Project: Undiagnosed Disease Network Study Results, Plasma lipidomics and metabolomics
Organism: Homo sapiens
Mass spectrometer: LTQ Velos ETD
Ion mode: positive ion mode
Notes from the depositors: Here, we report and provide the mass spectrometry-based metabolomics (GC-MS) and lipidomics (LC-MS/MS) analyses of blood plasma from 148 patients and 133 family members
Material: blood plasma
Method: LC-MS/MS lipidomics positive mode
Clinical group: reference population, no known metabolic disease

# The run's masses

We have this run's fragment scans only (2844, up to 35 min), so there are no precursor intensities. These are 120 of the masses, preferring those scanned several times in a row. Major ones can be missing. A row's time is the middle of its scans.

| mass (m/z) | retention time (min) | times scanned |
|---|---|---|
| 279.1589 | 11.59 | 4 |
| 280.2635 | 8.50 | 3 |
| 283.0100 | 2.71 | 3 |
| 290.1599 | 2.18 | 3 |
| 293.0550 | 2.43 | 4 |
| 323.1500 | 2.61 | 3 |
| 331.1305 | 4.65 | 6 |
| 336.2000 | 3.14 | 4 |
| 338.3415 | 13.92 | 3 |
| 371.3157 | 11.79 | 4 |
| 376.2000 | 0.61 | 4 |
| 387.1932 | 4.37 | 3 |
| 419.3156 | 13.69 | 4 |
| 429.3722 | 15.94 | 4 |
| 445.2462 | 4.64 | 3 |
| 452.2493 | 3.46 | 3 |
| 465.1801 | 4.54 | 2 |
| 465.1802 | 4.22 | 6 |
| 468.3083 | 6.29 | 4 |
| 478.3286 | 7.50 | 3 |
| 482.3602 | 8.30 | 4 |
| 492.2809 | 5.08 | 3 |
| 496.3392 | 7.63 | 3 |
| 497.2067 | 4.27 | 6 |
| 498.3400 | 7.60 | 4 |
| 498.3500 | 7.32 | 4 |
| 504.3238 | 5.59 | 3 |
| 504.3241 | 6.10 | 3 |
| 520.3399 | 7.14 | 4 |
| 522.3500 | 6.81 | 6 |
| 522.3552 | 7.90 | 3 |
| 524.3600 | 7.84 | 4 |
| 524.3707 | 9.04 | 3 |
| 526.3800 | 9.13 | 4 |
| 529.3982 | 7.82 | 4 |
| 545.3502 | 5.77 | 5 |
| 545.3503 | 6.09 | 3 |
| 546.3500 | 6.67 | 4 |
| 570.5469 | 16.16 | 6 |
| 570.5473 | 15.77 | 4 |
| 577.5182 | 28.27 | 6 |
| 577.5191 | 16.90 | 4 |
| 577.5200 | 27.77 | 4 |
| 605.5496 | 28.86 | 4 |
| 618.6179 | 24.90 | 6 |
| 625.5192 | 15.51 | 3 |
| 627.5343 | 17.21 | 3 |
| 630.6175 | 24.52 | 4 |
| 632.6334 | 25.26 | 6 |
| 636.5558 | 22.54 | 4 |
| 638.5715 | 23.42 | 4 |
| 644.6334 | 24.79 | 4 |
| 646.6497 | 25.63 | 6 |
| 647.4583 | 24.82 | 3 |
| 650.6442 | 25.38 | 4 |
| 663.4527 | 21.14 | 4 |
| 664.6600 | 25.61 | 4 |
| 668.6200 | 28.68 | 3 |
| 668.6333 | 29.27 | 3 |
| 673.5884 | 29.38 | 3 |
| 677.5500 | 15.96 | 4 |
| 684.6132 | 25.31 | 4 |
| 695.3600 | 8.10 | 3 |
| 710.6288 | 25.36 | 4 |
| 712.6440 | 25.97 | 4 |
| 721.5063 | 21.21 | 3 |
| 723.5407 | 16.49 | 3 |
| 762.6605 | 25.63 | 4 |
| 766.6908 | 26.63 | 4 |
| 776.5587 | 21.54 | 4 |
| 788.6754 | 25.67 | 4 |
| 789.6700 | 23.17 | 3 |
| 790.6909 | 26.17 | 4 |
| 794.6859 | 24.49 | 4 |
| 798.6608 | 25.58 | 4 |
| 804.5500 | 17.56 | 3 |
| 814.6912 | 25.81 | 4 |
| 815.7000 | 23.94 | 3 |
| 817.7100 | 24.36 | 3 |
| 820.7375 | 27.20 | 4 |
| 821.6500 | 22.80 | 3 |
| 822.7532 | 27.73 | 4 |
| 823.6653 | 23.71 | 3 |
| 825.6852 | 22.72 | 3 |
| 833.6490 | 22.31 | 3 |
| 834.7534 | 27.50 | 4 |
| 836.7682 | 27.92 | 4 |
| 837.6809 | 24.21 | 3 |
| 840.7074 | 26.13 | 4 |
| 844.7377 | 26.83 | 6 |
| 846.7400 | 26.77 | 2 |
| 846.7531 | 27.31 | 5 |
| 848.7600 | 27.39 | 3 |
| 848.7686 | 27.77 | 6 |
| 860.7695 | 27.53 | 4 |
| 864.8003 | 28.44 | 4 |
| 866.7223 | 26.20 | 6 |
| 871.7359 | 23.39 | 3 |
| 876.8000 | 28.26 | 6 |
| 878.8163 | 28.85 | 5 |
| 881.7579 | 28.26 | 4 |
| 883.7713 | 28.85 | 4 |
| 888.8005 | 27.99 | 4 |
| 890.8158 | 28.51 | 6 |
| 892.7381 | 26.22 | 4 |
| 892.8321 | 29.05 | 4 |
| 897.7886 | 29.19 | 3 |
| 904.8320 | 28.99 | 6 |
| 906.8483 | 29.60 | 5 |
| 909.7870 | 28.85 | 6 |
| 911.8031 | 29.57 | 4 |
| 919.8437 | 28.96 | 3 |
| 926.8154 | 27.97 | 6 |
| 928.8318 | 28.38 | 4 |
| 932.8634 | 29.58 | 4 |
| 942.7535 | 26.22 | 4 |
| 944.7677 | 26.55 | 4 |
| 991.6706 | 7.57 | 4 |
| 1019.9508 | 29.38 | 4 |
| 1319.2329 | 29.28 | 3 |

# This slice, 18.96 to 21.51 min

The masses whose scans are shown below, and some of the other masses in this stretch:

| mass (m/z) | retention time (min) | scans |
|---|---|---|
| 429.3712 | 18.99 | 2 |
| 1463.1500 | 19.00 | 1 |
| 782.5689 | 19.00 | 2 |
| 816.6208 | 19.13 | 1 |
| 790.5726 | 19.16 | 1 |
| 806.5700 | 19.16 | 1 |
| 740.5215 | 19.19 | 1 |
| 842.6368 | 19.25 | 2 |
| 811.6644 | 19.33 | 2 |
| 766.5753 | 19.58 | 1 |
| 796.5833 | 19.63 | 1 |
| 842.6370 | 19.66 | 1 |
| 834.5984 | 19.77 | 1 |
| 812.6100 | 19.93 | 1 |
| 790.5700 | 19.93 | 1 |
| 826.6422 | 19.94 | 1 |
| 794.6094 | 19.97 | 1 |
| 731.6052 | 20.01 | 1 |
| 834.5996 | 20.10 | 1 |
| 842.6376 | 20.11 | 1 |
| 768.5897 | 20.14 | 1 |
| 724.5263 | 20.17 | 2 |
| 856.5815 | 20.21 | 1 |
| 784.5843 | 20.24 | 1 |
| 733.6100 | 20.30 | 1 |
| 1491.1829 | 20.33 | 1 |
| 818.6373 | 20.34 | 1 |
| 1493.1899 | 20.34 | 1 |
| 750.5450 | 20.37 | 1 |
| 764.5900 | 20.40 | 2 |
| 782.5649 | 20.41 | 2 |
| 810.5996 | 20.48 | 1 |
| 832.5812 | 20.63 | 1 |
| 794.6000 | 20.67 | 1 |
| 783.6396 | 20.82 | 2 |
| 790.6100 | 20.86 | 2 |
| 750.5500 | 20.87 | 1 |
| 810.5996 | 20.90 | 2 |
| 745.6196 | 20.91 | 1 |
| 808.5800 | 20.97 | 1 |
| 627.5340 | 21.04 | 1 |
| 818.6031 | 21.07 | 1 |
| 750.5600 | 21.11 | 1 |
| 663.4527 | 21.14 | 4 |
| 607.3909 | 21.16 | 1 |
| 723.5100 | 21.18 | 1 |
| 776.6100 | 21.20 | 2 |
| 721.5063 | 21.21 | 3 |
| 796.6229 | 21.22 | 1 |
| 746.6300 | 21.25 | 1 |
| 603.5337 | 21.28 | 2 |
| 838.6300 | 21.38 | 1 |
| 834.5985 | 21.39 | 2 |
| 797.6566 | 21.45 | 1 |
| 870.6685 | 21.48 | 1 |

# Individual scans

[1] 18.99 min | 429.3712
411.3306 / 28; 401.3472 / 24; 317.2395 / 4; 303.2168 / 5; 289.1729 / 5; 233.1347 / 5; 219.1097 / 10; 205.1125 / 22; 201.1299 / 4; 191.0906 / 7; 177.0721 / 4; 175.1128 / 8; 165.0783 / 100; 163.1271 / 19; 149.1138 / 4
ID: Tentative composition C29H49O2+. This scan alone may not settle the call. Much of the strong signal is not assigned to this ion.

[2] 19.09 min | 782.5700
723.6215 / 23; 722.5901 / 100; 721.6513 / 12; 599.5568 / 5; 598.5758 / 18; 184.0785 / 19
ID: Tentative composition C44H81NO8P+.

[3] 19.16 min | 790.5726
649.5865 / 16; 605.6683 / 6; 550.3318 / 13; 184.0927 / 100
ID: Tentative composition C46H81NO7P+. This scan alone may not settle the call.

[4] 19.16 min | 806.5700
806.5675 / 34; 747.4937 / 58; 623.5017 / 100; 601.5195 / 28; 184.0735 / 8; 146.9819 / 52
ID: Likely the lipid PC 36:3 (C44H82NO8P, [M+Na]+). (p = 0.84).
Annotated peaks: 806.5675 C44H82NNaO8P+ (precursor) | 747.4937 C41H73NaO8P+ (loss of C3H9N) | 146.9819 C2H5NaO4P+

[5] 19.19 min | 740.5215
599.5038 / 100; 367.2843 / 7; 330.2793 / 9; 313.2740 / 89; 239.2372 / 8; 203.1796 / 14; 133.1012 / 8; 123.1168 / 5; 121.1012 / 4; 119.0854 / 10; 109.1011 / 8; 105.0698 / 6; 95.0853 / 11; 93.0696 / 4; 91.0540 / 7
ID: PE 36:4, C41H74NO8P, [M+H]+; phosphatidylethanolamine by its class-specific fragments.
Annotated peaks: 599.5038 C39H67O4+ | 367.2843 C22H39O4+ | 330.2793 C22H36NO+ | 313.2740 C19H37O3+ | 239.2372 C16H31O+ | 203.1796 C15H23+ | 133.1012 C10H13+ | 123.1168 C9H15+ | 121.1012 C9H13+ | 119.0854 C9H11+ | 109.1011 C8H13+ | 105.0698 C8H9+ | 95.0853 C7H11+ | 93.0696 C7H9+ | 91.0540 C7H7+

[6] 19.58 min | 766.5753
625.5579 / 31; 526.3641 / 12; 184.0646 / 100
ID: Tentative composition C44H81NO7P+. (p = 0.72).
Annotated peaks: 625.5579 C42H73O3+ | 526.3641 C29H53NO5P+

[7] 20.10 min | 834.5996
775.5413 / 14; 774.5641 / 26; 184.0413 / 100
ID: Tentative composition C48H85NO8P+. This scan alone may not settle the call. Much of the strong signal is not assigned to this ion.

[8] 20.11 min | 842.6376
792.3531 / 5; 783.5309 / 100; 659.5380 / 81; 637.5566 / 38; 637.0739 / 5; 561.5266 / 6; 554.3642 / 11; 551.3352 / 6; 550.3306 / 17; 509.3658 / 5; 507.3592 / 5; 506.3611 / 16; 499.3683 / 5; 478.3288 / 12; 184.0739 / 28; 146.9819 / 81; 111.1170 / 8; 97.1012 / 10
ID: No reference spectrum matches. No confident formula. Fragments with one fitting formula: 111.1170 C8H15+, 97.1012 C7H13+.

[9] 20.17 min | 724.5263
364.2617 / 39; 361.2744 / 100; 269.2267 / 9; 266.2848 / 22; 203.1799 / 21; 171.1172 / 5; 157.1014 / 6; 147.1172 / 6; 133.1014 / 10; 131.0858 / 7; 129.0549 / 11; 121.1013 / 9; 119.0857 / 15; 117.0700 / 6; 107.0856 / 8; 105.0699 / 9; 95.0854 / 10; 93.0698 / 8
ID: Composition C41H75NO7P+; not identified further. (p = 1.00). Likely class: Glycerophospholipids.
Annotated peaks: 364.2617 C18H39NO4P+ | 361.2744 C23H37O3+ | 269.2267 C20H29+ | 266.2848 C18H36N+ | 203.1799 C15H23+ | 171.1172 C13H15+ | 157.1014 C12H13+ | 147.1172 C11H15+ | 133.1014 C10H13+ | 131.0858 C10H11+ | 129.0549 C6H9O3+ | 121.1013 C9H13+ | 119.0857 C9H11+ | 117.0700 C9H9+ | 107.0856 C8H11+ | 105.0699 C8H9+ | 95.0854 C7H11+ | 93.0698 C7H9+

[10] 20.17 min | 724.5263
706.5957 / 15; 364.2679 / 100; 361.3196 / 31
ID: Tentative composition C41H75NO7P+. This scan alone may not settle the call.

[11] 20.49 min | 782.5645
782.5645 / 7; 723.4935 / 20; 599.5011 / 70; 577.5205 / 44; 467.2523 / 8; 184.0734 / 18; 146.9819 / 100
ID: [M+Na]+ of PC 34:1, C42H82NO8P. (p = 0.96).
Annotated peaks: 782.5645 C42H82NNaO8P+ (precursor) | 723.4935 C39H73NaO8P+ (loss of C3H9N) | 577.5205 C37H69O4+ | 467.2523 C23H41NaO6P+ | 146.9819 C2H5NaO4P+

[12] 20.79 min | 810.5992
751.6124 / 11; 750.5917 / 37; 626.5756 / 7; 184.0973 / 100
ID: A weak lead: PC O-38:5;O, C46H85NO8P, [M]+. (p = 0.56).
Annotated peaks: 750.5917 C45H83O6P+• | 184.0973 C9H14NO3+

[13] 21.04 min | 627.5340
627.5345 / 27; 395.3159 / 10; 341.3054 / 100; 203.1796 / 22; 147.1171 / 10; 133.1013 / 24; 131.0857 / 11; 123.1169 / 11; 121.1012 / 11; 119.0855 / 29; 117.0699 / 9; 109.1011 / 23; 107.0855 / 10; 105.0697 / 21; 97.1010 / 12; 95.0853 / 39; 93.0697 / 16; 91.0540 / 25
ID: C41H71O4+; most likely C41H72O5 as [M+H-H2O]+. No structure assigned. (p = 0.95).
Annotated peaks: 627.5345 C41H71O4+ (precursor) | 395.3159 C24H43O4+ | 341.3054 C21H41O3+ | 203.1796 C15H23+ | 147.1171 C11H15+ | 133.1013 C10H13+ | 131.0857 C10H11+ | 123.1169 C9H15+ | 121.1012 C9H13+ | 119.0855 C9H11+ | 117.0699 C9H9+ | 109.1011 C8H13+ | 107.0855 C8H11+ | 105.0697 C8H9+ | 97.1010 C7H13+ | 95.0853 C7H11+ | 93.0697 C7H9+ | 91.0540 C7H7+

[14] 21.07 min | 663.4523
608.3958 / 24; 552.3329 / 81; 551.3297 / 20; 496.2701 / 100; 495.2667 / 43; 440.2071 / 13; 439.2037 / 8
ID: [M+H]+ of C42H63O4P, probably Tris(2,4-di-tert-butylphenyl)phosphate, CC(C)(C)c1ccc(OP(=O)(Oc2ccc(C(C)(C)C)cc2C(C)(C)C)Oc2ccc(C(C)(C)C)cc2C(C)(C)C)c(C(C)(C)C)c1.

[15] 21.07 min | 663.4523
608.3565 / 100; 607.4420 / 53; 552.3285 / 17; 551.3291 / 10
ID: Composition C42H64O4P+; not identified further. This scan alone may not settle the call. Much of the strong signal is not assigned to this ion.

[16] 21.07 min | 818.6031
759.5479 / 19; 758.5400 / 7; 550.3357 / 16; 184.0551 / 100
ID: Tentative composition C48H85NO7P+. This scan alone may not settle the call. Much of the strong signal is not assigned to this ion.

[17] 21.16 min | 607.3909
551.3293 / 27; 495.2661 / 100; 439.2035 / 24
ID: C38H56O4P+; most likely C38H55O4P as [M+H]+. No structure assigned. (p = 0.88). Likely class: Organic phosphoric acids and derivatives.
Annotated peaks: 551.3293 C34H48O4P+ (loss of C4H8) | 495.2661 C30H40O4P+ | 439.2035 C26H32O4P+
Ranked candidates for C38H55O4P [M+H]+: CC(C)(C)c1ccc(OP(=O)(Oc2ccc(C(C)(C)C)cc2C(C)(C)C)Oc2ccc(C(C)(C)C)cc2C(C)(C)C)cc1 (in silico), p=0.16 | (2-tert-butylphenyl) bis(2,4-ditert-butylphenyl) phosphate, CC(C)(C)c1ccc(OP(=O)(Oc2ccccc2C(C)(C)C)Oc2ccc(C(C)(C)C)cc2C(C)(C)C)c(C(C)(C)C)c1, p=0.04 | other, p=0.80

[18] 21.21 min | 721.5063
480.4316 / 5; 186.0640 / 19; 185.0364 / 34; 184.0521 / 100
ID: Tentative composition C38H73O12+. This scan alone may not settle the call. (p = 0.59).
Annotated peaks: 184.0521 C12H8O2+•

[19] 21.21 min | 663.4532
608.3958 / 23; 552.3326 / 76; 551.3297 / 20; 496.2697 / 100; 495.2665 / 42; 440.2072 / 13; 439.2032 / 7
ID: [M+H]+ of C42H63O4P, probably Tris(2,4-di-tert-butylphenyl)phosphate, CC(C)(C)c1ccc(OP(=O)(Oc2ccc(C(C)(C)C)cc2C(C)(C)C)Oc2ccc(C(C)(C)C)cc2C(C)(C)C)c(C(C)(C)C)c1.

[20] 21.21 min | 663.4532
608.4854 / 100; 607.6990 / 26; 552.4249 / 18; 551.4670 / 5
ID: Composition C42H64O4P+; not identified further. This scan alone may not settle the call.

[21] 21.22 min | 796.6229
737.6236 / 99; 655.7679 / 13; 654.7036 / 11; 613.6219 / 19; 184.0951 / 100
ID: Tentative composition C46H87NO7P+.

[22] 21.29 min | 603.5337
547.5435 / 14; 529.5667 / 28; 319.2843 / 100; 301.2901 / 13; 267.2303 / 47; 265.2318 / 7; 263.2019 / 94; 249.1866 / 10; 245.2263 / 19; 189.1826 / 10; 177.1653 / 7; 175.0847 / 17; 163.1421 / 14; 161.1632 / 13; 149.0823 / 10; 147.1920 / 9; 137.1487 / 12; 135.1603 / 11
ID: Tentative composition C39H71O4+. (p = 0.56).
Annotated peaks: 547.5435 C37H71O2+ (loss of C2O2) | 319.2843 C18H39O4+ | 301.2901 C22H37+ | 263.2019 C17H27O2+ | 245.2263 C18H29+

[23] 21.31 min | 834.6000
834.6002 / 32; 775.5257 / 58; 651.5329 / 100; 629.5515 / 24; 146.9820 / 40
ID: Tentative composition C46H86NNaO8P+. (p = 0.59).
Annotated peaks: 834.6002 C46H86NNaO8P+ (precursor) | 775.5257 C43H77NaO8P+ (loss of C3H9N) | 629.5515 C41H73O4+ | 146.9820 C2H5NaO4P+

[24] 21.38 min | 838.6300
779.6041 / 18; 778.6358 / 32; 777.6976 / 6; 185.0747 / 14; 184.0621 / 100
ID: Tentative composition C48H89NO8P+. This scan alone may not settle the call.

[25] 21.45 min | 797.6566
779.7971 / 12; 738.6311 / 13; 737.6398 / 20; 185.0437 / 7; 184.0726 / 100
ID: Level 4: C46H90N2O6P+.
Annotated peaks: 184.0726 C5H15NO4P+

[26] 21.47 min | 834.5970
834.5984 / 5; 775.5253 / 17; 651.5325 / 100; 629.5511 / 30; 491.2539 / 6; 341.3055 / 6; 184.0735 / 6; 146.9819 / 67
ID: Tentative composition C46H86NNaO8P+. (p = 0.59). Likely class: Glycerophospholipids.
Annotated peaks: 834.5984 C46H86NNaO8P+ (precursor) | 775.5253 C43H77NaO8P+ (loss of C3H9N) | 491.2539 C25H41NaO6P+ | 341.3055 C21H41O3+ | 146.9819 C2H5NaO4P+

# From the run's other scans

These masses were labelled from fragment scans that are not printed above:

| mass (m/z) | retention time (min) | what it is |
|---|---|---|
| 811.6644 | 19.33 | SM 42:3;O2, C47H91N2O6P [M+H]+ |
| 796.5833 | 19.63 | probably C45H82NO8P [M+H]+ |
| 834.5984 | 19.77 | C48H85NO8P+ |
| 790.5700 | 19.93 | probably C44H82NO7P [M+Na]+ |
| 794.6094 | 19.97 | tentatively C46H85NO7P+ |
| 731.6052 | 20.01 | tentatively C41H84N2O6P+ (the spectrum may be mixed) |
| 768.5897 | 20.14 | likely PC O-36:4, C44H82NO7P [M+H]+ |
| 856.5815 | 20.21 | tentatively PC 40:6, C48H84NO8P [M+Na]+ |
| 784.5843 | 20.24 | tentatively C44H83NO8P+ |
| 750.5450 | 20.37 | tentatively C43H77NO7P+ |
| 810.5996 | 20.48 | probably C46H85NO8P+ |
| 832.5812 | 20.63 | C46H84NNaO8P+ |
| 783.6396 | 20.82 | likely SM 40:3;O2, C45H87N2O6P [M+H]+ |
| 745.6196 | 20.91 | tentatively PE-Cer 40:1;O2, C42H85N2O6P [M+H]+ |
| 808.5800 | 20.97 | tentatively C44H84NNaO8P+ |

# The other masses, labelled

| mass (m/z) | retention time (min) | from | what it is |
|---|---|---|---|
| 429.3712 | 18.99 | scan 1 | tentatively C29H49O2+ (the spectrum may be mixed) |
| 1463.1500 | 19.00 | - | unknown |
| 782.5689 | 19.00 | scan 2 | tentatively C44H81NO8P+ |
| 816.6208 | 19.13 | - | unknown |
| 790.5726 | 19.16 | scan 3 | tentatively C46H81NO7P+ |
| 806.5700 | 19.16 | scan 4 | likely PC 36:3, C44H82NO8P [M+Na]+ |
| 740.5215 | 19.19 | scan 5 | PE 36:4, C41H74NO8P [M+H]+ |
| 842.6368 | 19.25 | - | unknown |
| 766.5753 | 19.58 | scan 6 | tentatively C44H81NO7P+ |
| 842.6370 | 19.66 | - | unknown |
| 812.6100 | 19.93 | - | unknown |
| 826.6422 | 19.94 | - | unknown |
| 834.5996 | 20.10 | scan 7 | tentatively C48H85NO8P+ (the spectrum may be mixed) |
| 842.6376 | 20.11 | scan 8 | unknown |
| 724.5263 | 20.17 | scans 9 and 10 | C41H75NO7P+ |
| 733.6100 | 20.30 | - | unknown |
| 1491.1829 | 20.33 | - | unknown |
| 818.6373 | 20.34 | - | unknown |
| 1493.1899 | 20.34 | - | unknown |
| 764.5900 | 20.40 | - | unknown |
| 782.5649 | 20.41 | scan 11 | PC 34:1, C42H82NO8P [M+Na]+ |
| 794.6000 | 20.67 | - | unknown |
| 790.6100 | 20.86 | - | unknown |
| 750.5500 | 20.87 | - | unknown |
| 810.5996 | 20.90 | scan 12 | tentatively PC O-38:5;O, C46H85NO8P [M]+ |
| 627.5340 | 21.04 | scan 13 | probably C41H72O5 [M+H-H2O]+ |
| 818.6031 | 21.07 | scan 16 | tentatively C48H85NO7P+ (the spectrum may be mixed) |
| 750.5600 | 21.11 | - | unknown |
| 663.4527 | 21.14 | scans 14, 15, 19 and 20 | likely Tris(2,4-di-tert-butylphenyl)phosphate, C42H63O4P [M+H]+, usually a lab contaminant |
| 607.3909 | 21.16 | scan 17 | probably C38H55O4P [M+H]+ |
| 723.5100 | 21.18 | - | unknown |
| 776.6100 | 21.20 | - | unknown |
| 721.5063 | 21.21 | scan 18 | tentatively C38H73O12+ |
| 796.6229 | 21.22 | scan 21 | tentatively C46H87NO7P+ |
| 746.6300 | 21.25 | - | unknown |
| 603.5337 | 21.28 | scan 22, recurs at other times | tentatively C39H71O4+ (perhaps background, or a peak's tail) |
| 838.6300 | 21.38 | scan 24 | tentatively C48H89NO8P+ |
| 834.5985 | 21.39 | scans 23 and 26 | tentatively C46H86NNaO8P+ |
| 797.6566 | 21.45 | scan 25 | C46H90N2O6P+ |
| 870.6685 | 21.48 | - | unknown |